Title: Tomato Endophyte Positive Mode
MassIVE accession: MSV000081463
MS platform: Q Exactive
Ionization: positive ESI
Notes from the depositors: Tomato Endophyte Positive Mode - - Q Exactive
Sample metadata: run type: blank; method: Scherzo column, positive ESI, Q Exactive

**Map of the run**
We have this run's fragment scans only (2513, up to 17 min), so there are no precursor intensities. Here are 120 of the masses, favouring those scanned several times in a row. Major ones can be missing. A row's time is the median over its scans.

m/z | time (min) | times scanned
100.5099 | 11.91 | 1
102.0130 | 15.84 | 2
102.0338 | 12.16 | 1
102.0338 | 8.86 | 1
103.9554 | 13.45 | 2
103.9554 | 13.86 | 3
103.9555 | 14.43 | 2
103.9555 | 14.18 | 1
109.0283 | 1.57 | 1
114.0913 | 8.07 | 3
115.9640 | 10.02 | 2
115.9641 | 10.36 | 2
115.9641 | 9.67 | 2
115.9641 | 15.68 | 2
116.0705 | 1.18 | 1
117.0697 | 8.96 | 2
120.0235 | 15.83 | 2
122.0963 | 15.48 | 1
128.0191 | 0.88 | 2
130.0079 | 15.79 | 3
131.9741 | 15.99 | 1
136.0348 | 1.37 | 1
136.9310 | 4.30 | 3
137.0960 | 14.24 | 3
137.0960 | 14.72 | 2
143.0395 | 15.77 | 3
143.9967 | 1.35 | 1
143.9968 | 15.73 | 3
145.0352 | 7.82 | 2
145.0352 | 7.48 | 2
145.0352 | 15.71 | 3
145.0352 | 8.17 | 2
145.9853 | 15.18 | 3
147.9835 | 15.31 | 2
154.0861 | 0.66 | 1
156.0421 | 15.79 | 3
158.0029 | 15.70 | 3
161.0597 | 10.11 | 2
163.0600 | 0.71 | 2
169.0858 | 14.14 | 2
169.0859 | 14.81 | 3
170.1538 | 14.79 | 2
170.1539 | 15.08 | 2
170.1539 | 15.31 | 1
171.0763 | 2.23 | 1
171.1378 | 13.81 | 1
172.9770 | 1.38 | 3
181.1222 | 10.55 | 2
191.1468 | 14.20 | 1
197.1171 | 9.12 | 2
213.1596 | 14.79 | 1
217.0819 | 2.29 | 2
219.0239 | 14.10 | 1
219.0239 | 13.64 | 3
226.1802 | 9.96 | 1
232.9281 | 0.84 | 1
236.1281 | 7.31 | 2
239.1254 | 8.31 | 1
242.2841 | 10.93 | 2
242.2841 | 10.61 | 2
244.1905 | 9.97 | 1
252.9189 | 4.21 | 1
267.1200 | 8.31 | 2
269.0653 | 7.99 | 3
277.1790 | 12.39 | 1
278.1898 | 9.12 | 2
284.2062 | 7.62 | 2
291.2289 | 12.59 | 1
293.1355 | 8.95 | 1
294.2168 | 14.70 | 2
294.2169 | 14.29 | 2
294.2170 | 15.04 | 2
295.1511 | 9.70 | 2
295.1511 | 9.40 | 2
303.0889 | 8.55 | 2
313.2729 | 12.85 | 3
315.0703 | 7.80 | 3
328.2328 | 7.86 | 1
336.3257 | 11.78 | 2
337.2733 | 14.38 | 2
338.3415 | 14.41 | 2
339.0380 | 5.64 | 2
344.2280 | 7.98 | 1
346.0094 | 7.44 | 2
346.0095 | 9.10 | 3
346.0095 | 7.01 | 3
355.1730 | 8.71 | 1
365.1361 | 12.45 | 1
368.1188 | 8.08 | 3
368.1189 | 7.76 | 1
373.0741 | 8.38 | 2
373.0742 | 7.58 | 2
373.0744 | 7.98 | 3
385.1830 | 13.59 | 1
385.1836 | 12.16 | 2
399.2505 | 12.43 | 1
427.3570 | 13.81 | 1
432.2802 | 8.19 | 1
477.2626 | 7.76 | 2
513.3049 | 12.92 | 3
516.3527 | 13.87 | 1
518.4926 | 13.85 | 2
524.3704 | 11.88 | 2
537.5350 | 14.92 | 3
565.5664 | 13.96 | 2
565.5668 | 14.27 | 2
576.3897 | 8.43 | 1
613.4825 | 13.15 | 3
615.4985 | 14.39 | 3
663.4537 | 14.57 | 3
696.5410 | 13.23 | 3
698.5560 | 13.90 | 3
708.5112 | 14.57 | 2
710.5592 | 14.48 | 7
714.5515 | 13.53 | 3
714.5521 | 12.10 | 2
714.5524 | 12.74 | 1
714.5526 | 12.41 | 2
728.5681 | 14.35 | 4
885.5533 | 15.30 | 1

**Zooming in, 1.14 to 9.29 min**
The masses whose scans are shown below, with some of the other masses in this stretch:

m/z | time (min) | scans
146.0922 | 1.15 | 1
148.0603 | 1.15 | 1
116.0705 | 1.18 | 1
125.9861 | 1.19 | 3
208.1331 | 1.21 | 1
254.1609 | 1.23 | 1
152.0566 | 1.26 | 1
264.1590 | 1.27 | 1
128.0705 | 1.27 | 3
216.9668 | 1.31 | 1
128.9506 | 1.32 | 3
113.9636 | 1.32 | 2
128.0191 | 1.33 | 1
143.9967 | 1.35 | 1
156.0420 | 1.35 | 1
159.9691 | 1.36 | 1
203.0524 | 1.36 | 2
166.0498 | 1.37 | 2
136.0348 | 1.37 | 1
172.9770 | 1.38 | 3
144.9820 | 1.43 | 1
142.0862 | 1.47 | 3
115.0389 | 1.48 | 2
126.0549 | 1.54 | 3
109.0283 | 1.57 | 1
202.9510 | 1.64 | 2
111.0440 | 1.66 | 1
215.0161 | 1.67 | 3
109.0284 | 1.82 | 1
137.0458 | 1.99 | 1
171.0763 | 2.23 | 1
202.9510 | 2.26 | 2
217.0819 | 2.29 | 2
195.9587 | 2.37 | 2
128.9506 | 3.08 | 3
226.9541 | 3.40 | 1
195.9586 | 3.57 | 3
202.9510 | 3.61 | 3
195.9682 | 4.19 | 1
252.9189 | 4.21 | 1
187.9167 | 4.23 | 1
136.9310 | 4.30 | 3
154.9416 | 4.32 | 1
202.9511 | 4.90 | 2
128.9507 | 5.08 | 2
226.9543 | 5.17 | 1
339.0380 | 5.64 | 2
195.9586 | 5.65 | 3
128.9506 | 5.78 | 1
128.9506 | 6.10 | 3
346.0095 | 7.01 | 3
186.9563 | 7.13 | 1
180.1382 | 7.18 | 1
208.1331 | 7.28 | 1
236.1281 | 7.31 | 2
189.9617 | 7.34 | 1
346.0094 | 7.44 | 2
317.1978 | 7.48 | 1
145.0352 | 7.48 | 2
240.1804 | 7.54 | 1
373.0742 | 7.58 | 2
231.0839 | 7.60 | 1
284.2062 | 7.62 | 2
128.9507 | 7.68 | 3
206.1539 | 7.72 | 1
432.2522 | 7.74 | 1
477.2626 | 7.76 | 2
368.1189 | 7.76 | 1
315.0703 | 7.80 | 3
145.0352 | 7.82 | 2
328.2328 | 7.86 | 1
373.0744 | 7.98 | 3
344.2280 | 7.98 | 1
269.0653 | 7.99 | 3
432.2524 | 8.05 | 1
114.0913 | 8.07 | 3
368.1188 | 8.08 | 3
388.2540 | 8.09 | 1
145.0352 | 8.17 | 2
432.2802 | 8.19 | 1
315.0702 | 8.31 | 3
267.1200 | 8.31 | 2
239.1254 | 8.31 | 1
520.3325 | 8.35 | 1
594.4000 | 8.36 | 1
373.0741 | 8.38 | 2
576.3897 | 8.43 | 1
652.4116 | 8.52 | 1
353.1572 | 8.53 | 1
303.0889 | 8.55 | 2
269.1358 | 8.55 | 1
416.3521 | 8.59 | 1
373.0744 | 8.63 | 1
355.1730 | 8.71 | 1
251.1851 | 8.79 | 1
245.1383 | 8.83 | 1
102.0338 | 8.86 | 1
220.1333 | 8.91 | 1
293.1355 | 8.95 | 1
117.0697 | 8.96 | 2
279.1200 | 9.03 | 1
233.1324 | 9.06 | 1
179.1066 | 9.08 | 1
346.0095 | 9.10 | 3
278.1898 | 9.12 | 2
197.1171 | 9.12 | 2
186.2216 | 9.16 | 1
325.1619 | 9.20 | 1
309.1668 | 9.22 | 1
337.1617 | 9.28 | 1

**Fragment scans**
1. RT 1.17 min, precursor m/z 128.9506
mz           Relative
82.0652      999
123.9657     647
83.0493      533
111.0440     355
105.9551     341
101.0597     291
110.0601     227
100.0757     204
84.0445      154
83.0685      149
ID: Likely inorganic or metal-containing ion. This scan alone may not settle the call. (p = 0.78)

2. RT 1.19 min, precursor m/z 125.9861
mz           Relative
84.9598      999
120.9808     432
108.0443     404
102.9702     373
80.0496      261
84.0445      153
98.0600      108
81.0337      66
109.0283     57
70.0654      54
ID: Reads as calcium adduct ion (CaC3H4NO2+). (p = 0.65)

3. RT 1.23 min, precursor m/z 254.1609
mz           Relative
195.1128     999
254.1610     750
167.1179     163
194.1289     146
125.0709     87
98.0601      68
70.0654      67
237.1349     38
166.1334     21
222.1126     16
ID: Tentatively Verpacamide A, NC(N)=NCCCC1NC(=O)C2CCCN2C1=O or a related isomer (C11H19N5O2, [M+H]+). (p = 0.60).
Peaks: 70.0654 C4H8N+; 98.0601 C5H8NO+; 125.0709 C6H9N2O+; 167.1179 C9H15N2O+ (C2H5N3O lost); 194.1289 C10H16N3O+ (CH4N2O lost); 195.1128 C10H15N2O2+ (CH5N3 lost); 254.1610 C11H20N5O2+ precursor

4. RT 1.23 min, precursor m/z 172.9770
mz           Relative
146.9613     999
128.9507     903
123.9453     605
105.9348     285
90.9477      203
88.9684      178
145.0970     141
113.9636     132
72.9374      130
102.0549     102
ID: Likely inorganic or metal-containing ion. (p = 0.80)

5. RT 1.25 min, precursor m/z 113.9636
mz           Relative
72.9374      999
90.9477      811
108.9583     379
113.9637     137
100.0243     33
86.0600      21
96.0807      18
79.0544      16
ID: Reads as iron adduct ion (FeC2H4NO+). (p = 0.97)

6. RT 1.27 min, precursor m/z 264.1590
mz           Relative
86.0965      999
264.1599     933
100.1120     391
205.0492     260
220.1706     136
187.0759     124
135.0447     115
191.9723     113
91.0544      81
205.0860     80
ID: Ion formula probably C15H22NO3+. (p = 0.60).
Peaks: 86.0965 C5H12N+; 91.0544 C7H7+; 100.1120 C6H14N+; 135.0447 C8H7O2+; 187.0759 C12H11O2+; 205.0860 C12H13O3+ (C3H9N lost); 264.1599 C15H22NO3+ precursor

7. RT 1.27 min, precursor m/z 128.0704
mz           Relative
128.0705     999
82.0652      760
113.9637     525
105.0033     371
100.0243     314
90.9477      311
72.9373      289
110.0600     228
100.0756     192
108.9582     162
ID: Ion formula C6H10NO2+; adduct and structure open.

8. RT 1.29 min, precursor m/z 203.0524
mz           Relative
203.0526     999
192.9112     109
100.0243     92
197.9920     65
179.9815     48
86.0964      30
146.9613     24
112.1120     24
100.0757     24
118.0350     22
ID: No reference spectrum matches. Formula: undetermined.

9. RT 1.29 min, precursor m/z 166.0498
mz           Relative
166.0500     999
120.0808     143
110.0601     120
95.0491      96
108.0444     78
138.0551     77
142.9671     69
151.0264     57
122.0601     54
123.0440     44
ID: Likely formula C8H7NO3 ([M+H]+, ion C8H8NO3+). (p = 0.87).
Candidates for C8H7NO3 [M+H]+, with the chance of each: Coixol, COc1ccc2nc(O)oc2c1 0.45; 5-methoxy-3H-1,3-benzoxazol-2-one, COc1ccc2oc(=O)[nH]c2c1 0.11; none of these 0.44
Peaks: 95.0491 C6H7O+ (C2HNO2 lost); 108.0444 C6H6NO+ (C2H2O2 lost); 110.0601 C6H8NO+ (C2O2 lost); 122.0601 C7H8NO+ (CO2 lost); 123.0440 C7H7O2+ (HNCO lost); 138.0551 C7H8NO2+ (CO lost); 151.0264 C7H5NO3+•; 166.0500 C8H8NO3+ precursor

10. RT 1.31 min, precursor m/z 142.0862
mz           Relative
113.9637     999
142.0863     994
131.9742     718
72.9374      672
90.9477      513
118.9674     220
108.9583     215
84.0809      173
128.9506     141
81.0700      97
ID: Ion formula probably C7H12NO2+. Much of the strong signal is not assigned to this ion.

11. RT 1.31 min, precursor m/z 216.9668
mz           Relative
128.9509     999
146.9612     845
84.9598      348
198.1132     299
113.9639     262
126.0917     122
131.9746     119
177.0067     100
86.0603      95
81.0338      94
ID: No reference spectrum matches. Formula: undetermined.

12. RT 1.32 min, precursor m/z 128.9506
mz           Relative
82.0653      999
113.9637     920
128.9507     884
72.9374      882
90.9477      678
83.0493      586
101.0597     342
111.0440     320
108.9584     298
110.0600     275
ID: Likely inorganic or metal-containing ion. This scan alone may not settle the call. (p = 0.78)

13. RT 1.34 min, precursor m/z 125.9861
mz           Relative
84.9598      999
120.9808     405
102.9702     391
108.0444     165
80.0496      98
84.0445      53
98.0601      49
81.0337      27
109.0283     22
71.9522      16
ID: Reads as calcium adduct ion (CaC3H4NO2+). (p = 0.65)

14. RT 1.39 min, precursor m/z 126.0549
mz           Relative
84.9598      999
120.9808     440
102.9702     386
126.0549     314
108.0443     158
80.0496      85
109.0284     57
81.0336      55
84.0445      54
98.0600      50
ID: Likely formula C6H7NO2 ([M+H]+, ion C6H8NO2+). Much of the strong signal is not assigned to this ion.

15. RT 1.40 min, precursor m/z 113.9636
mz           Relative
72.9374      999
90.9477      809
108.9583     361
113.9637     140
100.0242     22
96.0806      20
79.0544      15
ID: Reads as iron adduct ion (FeC2H4NO+). (p = 0.97)

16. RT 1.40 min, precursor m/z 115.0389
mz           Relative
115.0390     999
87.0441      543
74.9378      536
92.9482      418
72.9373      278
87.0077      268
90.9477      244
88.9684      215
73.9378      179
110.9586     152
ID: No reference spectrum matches. Formula: undetermined. Neutral losses: CO to 87.0441, C2H4 to 87.0077. Fragments with one fitting formula: 87.0441 C4H7O2+, 87.0077 C3H3O3+.

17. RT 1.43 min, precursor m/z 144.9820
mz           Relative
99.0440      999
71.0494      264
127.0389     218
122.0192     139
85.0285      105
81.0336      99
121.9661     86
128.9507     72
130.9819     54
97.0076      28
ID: Likely inorganic or metal-containing ion. This scan alone may not settle the call. (p = 0.71)

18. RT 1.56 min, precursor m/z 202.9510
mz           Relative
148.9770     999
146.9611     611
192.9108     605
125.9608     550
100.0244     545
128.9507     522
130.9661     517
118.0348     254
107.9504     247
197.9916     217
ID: Likely inorganic or metal-containing ion. (p = 0.80)

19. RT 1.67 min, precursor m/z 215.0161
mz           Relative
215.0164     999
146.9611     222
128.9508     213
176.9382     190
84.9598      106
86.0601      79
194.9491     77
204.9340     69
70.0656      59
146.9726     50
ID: Likely inorganic or metal-containing ion. (p = 0.80)

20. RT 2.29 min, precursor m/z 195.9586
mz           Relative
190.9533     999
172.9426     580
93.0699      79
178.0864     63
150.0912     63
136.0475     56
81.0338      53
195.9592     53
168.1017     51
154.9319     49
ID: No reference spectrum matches. Formula: undetermined.

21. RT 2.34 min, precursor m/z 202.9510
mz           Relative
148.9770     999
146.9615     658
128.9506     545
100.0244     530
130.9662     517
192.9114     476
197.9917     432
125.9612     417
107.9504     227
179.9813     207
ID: Likely inorganic or metal-containing ion. (p = 0.80)

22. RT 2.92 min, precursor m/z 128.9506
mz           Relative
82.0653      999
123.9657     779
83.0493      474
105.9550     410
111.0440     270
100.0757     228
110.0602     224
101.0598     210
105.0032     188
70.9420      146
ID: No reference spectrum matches. Formula: undetermined.

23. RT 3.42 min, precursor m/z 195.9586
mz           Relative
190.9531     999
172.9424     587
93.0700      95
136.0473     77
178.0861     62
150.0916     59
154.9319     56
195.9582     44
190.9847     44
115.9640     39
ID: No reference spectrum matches. Formula: undetermined.

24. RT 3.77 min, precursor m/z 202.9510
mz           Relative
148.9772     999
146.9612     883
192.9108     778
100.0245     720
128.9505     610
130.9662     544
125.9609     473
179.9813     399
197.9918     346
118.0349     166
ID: Likely inorganic or metal-containing ion. (p = 0.80)

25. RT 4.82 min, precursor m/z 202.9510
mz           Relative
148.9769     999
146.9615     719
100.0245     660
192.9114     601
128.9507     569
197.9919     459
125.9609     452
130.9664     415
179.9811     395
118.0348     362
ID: Likely inorganic or metal-containing ion. (p = 0.80)

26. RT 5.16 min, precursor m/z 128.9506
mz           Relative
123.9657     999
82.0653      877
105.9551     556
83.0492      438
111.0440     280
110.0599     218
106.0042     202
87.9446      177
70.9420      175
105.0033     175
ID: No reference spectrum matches. Formula: undetermined.

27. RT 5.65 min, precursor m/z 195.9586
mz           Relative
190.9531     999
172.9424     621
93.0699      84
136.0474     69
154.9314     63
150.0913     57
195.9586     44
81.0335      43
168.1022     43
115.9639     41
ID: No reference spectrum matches. Formula: undetermined.

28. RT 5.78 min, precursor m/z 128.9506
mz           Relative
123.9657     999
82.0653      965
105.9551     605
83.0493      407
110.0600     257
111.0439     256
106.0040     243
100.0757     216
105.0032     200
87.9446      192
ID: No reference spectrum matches. Formula: undetermined.

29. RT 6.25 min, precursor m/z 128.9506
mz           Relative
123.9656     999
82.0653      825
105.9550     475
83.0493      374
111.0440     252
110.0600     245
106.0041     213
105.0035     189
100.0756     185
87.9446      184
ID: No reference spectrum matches. Formula: undetermined.

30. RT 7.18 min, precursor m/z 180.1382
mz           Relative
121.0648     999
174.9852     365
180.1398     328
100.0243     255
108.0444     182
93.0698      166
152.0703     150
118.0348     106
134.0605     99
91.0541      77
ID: Ion formula probably C11H18NO+. This spectrum alone may not be enough to confirm it. (p = 0.78).
Peaks: 91.0541 C7H7+ (C4H11NO lost); 93.0698 C7H9+ (C4H9NO lost); 108.0444 C6H6NO+ (C5H12 lost); 121.0648 C8H9O+ (C3H9N lost); 180.1398 C11H18NO+ precursor

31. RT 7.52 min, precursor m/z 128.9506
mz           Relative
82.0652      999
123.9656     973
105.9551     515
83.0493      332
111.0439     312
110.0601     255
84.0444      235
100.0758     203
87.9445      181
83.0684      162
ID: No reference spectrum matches. Formula: undetermined.

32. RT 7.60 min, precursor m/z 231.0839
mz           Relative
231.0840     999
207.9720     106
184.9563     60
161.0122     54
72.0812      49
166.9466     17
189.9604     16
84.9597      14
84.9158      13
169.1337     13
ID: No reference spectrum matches. Formula: undetermined. Fragments with one fitting formula: 72.0812 C4H10N+.

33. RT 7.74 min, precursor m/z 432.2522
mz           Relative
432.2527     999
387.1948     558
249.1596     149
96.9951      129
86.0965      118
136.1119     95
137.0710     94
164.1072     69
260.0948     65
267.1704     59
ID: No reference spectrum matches. Ranked ion formulas (unconfirmed): C20H38N3O5S+ 0.23. Neutral losses: C2H7N to 387.1948. Fragments with one fitting formula: 164.1072 C10H14NO+, 137.0710 C7H9N2O+, 136.1119 C9H14N+, 86.0965 C5H12N+. Commonly read as 86.0965 (leucine or isoleucine immonium), though other structures fit.

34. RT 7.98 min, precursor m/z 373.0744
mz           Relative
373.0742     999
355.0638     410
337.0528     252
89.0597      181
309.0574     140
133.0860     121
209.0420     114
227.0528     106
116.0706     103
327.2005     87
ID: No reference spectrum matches. Formula: undetermined. Neutral losses: H2O to 355.0638, 2 H2O to 337.0528, CH2O2 + H2O to 309.0574. Fragments with one fitting formula: 133.0860 C6H13O3+, 116.0706 C5H10NO2+, 89.0597 C4H9O2+. Commonly read as 133.0860 (polyethylene glycol unit), 89.0597 (polyethylene glycol unit), though other structures fit.

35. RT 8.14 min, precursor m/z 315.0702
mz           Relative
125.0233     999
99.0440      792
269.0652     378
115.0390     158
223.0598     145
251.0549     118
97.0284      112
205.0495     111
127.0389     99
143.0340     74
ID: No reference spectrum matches. Ranked ion formulas (unconfirmed): C13H15O9+ 0.80. If C13H15O9+: assigned product ions: 269.0652 C12H13O7+, 251.0549 C12H11O6+, 223.0598 C11H11O5+, 205.0495 C11H9O4+, 143.0340 C6H7O4+, 127.0389 C6H7O3+, 125.0233 C6H5O3+, 115.0390 C5H7O3+, 99.0440 C5H7O2+, 97.0284 C5H5O2+. Neutral losses: CH2O2 to 269.0652, CH2O2 + H2O to 251.0549.

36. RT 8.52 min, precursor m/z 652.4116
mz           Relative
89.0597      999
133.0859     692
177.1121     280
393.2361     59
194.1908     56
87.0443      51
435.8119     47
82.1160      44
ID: [M+NH4]+ of C28H58O15, probably HO-PEG14-OH, OCCOCCOCCOCCOCCOCCOCCOCCOCCOCCOCCOCCOCCOCCO. (p = 0.85).
Candidates for C28H58O15 [M+NH4]+, with the chance of each: HO-PEG14-OH, OCCOCCOCCOCCOCCOCCOCCOCCOCCOCCOCCOCCOCCOCCO 0.85; none of these 0.15
Peaks: 87.0443 C4H7O2+; 89.0597 C4H9O2+ from *CCOCCO; 133.0859 C6H13O3+ from *CCOCCOCCO; 177.1121 C8H17O4+ from *CCOCCOCCOCCO; 194.1908 C13H24N+

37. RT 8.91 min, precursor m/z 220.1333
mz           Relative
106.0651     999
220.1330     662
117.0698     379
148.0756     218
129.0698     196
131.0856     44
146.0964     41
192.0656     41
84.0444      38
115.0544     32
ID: Likely formula C13H17NO2 ([M+H]+, ion C13H18NO2+). (p = 0.72).
Peaks: 106.0651 C7H8N+; 117.0698 C9H9+; 129.0698 C10H9+ (C3H9NO2 lost); 131.0856 C10H11+ (C3H7NO2 lost); 146.0964 C10H12N+ (C3H6O2 lost); 148.0756 C9H10NO+ (C4H8O lost); 220.1330 C13H18NO2+ precursor

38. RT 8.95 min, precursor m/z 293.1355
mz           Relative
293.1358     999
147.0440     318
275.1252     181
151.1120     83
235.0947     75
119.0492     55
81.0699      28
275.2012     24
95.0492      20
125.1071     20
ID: Ion formula C14H22NaO5+; adduct and structure open. This ion alone may not settle the call. (p = 0.92).
Peaks: 81.0699 C6H9+; 95.0492 C6H7O+; 119.0492 C8H7O+; 147.0440 C9H7O2+; 151.1120 C10H15O+; 235.0947 C11H16NaO4+ (C3H6O lost); 275.1252 C14H20NaO4+ (H2O lost); 293.1358 C14H22NaO5+ precursor

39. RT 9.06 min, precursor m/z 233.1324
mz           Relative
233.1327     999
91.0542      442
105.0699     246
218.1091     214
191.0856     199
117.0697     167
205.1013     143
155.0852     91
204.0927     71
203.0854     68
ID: Ion formula C18H17+; adduct and structure open. (p = 1.00).
Peaks: 91.0542 C7H7+; 105.0699 C8H9+; 117.0697 C9H9+; 155.0852 C12H11+ (C6H6 lost); 191.0856 C15H11+ (C3H6 lost); 203.0854 C16H11+ (C2H6 lost); 204.0927 C16H12+•; 205.1013 C16H13+ (C2H4 lost); 218.1091 C17H14+•; 233.1327 C18H17+ precursor

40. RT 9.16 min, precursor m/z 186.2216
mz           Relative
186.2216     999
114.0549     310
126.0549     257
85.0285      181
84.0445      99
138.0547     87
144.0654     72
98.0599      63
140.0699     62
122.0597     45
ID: Ion formula probably C12H28N+. This spectrum alone may not be enough to confirm it.

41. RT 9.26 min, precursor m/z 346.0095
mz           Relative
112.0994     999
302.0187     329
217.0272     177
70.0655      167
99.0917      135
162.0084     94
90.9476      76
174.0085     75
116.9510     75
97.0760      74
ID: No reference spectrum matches. Formula: undetermined. Neutral losses: CO2 to 302.0187. Fragments with one fitting formula: 99.0917 C5H11N2+, 97.0760 C5H9N2+, 70.0655 C4H8N+. Commonly read as 70.0655 (proline immonium), though other structures fit.

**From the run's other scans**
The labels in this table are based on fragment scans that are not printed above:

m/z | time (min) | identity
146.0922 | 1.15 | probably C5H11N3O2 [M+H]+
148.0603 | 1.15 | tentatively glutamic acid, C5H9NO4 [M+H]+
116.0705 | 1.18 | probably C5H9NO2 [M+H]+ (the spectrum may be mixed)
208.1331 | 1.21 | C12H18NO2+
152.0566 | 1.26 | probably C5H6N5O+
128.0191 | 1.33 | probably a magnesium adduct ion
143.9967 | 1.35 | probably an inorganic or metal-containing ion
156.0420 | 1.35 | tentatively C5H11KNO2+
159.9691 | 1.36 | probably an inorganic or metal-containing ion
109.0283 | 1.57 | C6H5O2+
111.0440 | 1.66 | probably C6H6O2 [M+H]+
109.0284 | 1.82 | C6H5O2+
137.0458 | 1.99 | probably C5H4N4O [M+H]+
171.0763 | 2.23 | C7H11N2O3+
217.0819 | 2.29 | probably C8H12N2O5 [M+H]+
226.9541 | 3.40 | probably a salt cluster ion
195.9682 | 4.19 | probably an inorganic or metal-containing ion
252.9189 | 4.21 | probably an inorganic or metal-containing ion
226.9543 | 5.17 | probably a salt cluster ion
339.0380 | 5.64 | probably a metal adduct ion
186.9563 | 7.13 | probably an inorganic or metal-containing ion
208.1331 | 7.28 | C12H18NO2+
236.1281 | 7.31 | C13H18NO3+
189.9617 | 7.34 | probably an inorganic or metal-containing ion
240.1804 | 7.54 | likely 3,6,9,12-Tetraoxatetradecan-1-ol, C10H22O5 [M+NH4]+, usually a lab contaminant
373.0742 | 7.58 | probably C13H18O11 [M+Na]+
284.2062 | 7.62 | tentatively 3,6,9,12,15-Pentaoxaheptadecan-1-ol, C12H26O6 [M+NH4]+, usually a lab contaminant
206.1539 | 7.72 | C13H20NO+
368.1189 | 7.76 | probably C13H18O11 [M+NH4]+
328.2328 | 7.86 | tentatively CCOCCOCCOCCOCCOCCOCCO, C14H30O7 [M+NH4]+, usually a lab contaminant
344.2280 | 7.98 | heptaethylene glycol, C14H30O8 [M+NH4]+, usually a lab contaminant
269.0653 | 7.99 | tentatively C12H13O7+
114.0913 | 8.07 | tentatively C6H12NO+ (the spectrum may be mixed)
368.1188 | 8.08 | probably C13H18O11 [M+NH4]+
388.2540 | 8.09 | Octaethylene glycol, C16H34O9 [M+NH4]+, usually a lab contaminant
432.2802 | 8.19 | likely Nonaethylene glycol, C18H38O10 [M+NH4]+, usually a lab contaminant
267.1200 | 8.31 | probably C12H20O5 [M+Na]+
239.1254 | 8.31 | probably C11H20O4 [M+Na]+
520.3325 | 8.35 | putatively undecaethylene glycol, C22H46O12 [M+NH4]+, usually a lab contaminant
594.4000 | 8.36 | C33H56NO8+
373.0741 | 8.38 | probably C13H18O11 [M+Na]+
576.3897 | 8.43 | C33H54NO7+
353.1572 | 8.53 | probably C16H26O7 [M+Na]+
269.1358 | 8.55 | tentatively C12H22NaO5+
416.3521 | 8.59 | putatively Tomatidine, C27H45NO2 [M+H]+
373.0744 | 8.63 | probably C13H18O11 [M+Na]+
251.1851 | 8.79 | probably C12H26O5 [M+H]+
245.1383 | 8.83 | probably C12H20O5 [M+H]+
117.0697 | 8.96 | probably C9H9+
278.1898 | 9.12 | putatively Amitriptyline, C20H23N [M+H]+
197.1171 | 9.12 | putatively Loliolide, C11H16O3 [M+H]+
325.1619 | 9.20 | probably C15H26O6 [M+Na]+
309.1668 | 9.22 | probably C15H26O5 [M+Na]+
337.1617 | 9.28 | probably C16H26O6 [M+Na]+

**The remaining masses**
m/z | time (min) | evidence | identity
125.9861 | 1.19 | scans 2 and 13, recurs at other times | probably a calcium adduct ion (perhaps background, or a peak's tail)
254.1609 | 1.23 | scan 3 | tentatively Verpacamide A or an isomer, C11H19N5O2 [M+H]+
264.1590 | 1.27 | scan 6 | tentatively C15H22NO3+
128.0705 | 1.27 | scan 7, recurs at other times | probably C6H10NO2+ (perhaps background, or a peak's tail)
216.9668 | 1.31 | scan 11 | unknown
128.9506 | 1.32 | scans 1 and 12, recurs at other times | probably an inorganic or metal-containing ion (perhaps background, or a peak's tail)
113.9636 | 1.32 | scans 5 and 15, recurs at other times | probably an iron adduct ion (perhaps background, or a peak's tail)
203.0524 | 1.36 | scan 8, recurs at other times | unknown (perhaps background, or a peak's tail)
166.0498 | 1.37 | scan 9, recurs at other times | probably C8H7NO3 [M+H]+ (perhaps background, or a peak's tail)
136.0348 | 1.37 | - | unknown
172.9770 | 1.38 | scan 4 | probably an inorganic or metal-containing ion
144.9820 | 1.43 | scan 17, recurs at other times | probably an inorganic or metal-containing ion (perhaps background, or a peak's tail)
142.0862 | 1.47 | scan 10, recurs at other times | tentatively C7H12NO2+ (the spectrum may be mixed) (perhaps background, or a peak's tail)
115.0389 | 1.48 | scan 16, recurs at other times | unknown (perhaps background, or a peak's tail)
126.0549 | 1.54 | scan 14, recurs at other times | probably C6H7NO2 [M+H]+ (the spectrum may be mixed) (perhaps background, or a peak's tail)
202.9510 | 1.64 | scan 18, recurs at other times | probably an inorganic or metal-containing ion (perhaps background, or a peak's tail)
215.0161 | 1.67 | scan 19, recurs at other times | probably an inorganic or metal-containing ion (perhaps background, or a peak's tail)
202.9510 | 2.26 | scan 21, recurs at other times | probably an inorganic or metal-containing ion (perhaps background, or a peak's tail)
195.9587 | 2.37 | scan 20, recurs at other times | unknown (perhaps background, or a peak's tail)
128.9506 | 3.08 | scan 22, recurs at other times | unknown (perhaps background, or a peak's tail)
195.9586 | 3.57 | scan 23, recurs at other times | unknown (perhaps background, or a peak's tail)
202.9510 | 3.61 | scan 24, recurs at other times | probably an inorganic or metal-containing ion (perhaps background, or a peak's tail)
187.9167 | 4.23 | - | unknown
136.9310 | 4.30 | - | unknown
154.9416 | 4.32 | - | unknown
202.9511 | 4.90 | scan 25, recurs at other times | probably an inorganic or metal-containing ion (perhaps background, or a peak's tail)
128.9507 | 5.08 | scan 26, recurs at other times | unknown (perhaps background, or a peak's tail)
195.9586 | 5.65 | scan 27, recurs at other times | unknown (perhaps background, or a peak's tail)
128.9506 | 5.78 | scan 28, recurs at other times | unknown (perhaps background, or a peak's tail)
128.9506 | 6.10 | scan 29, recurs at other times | unknown (perhaps background, or a peak's tail)
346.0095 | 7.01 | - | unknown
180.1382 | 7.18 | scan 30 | tentatively C11H18NO+
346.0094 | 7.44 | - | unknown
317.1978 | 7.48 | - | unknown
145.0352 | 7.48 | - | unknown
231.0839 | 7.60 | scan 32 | unknown
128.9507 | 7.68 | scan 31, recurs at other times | unknown (perhaps background, or a peak's tail)
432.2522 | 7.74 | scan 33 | unknown
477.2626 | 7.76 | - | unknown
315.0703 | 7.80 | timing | probably [M+H-2H2O]+ of the molecule that gives 368.1189 (C13H18O11)
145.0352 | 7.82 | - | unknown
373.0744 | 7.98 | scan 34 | unknown
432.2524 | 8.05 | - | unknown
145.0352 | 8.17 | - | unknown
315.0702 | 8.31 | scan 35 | unknown
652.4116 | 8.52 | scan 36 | likely HO-PEG14-OH, C28H58O15 [M+NH4]+, usually a lab contaminant
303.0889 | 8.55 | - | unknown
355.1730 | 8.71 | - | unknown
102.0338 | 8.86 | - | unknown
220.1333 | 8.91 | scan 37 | probably C13H17NO2 [M+H]+
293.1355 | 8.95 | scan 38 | probably C14H22NaO5+
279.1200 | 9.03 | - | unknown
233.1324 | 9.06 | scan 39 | C18H17+
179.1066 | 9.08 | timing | probably [M+H-H2O]+ of the molecule that gives 197.1171 (putatively Loliolide)
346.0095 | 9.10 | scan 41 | unknown
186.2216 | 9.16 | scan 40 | tentatively C12H28N+

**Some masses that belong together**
- At 7.76 min, 2 masses probably come from one molecule, C13H18O11: 368.1189 [M+NH4]+ and 315.0703 [M+H-2H2O]+.
- At 9.12 min, 2 masses probably come from one molecule, putatively Loliolide (C11H16O3): 197.1171 [M+H]+ and 179.1066 [M+H-H2O]+.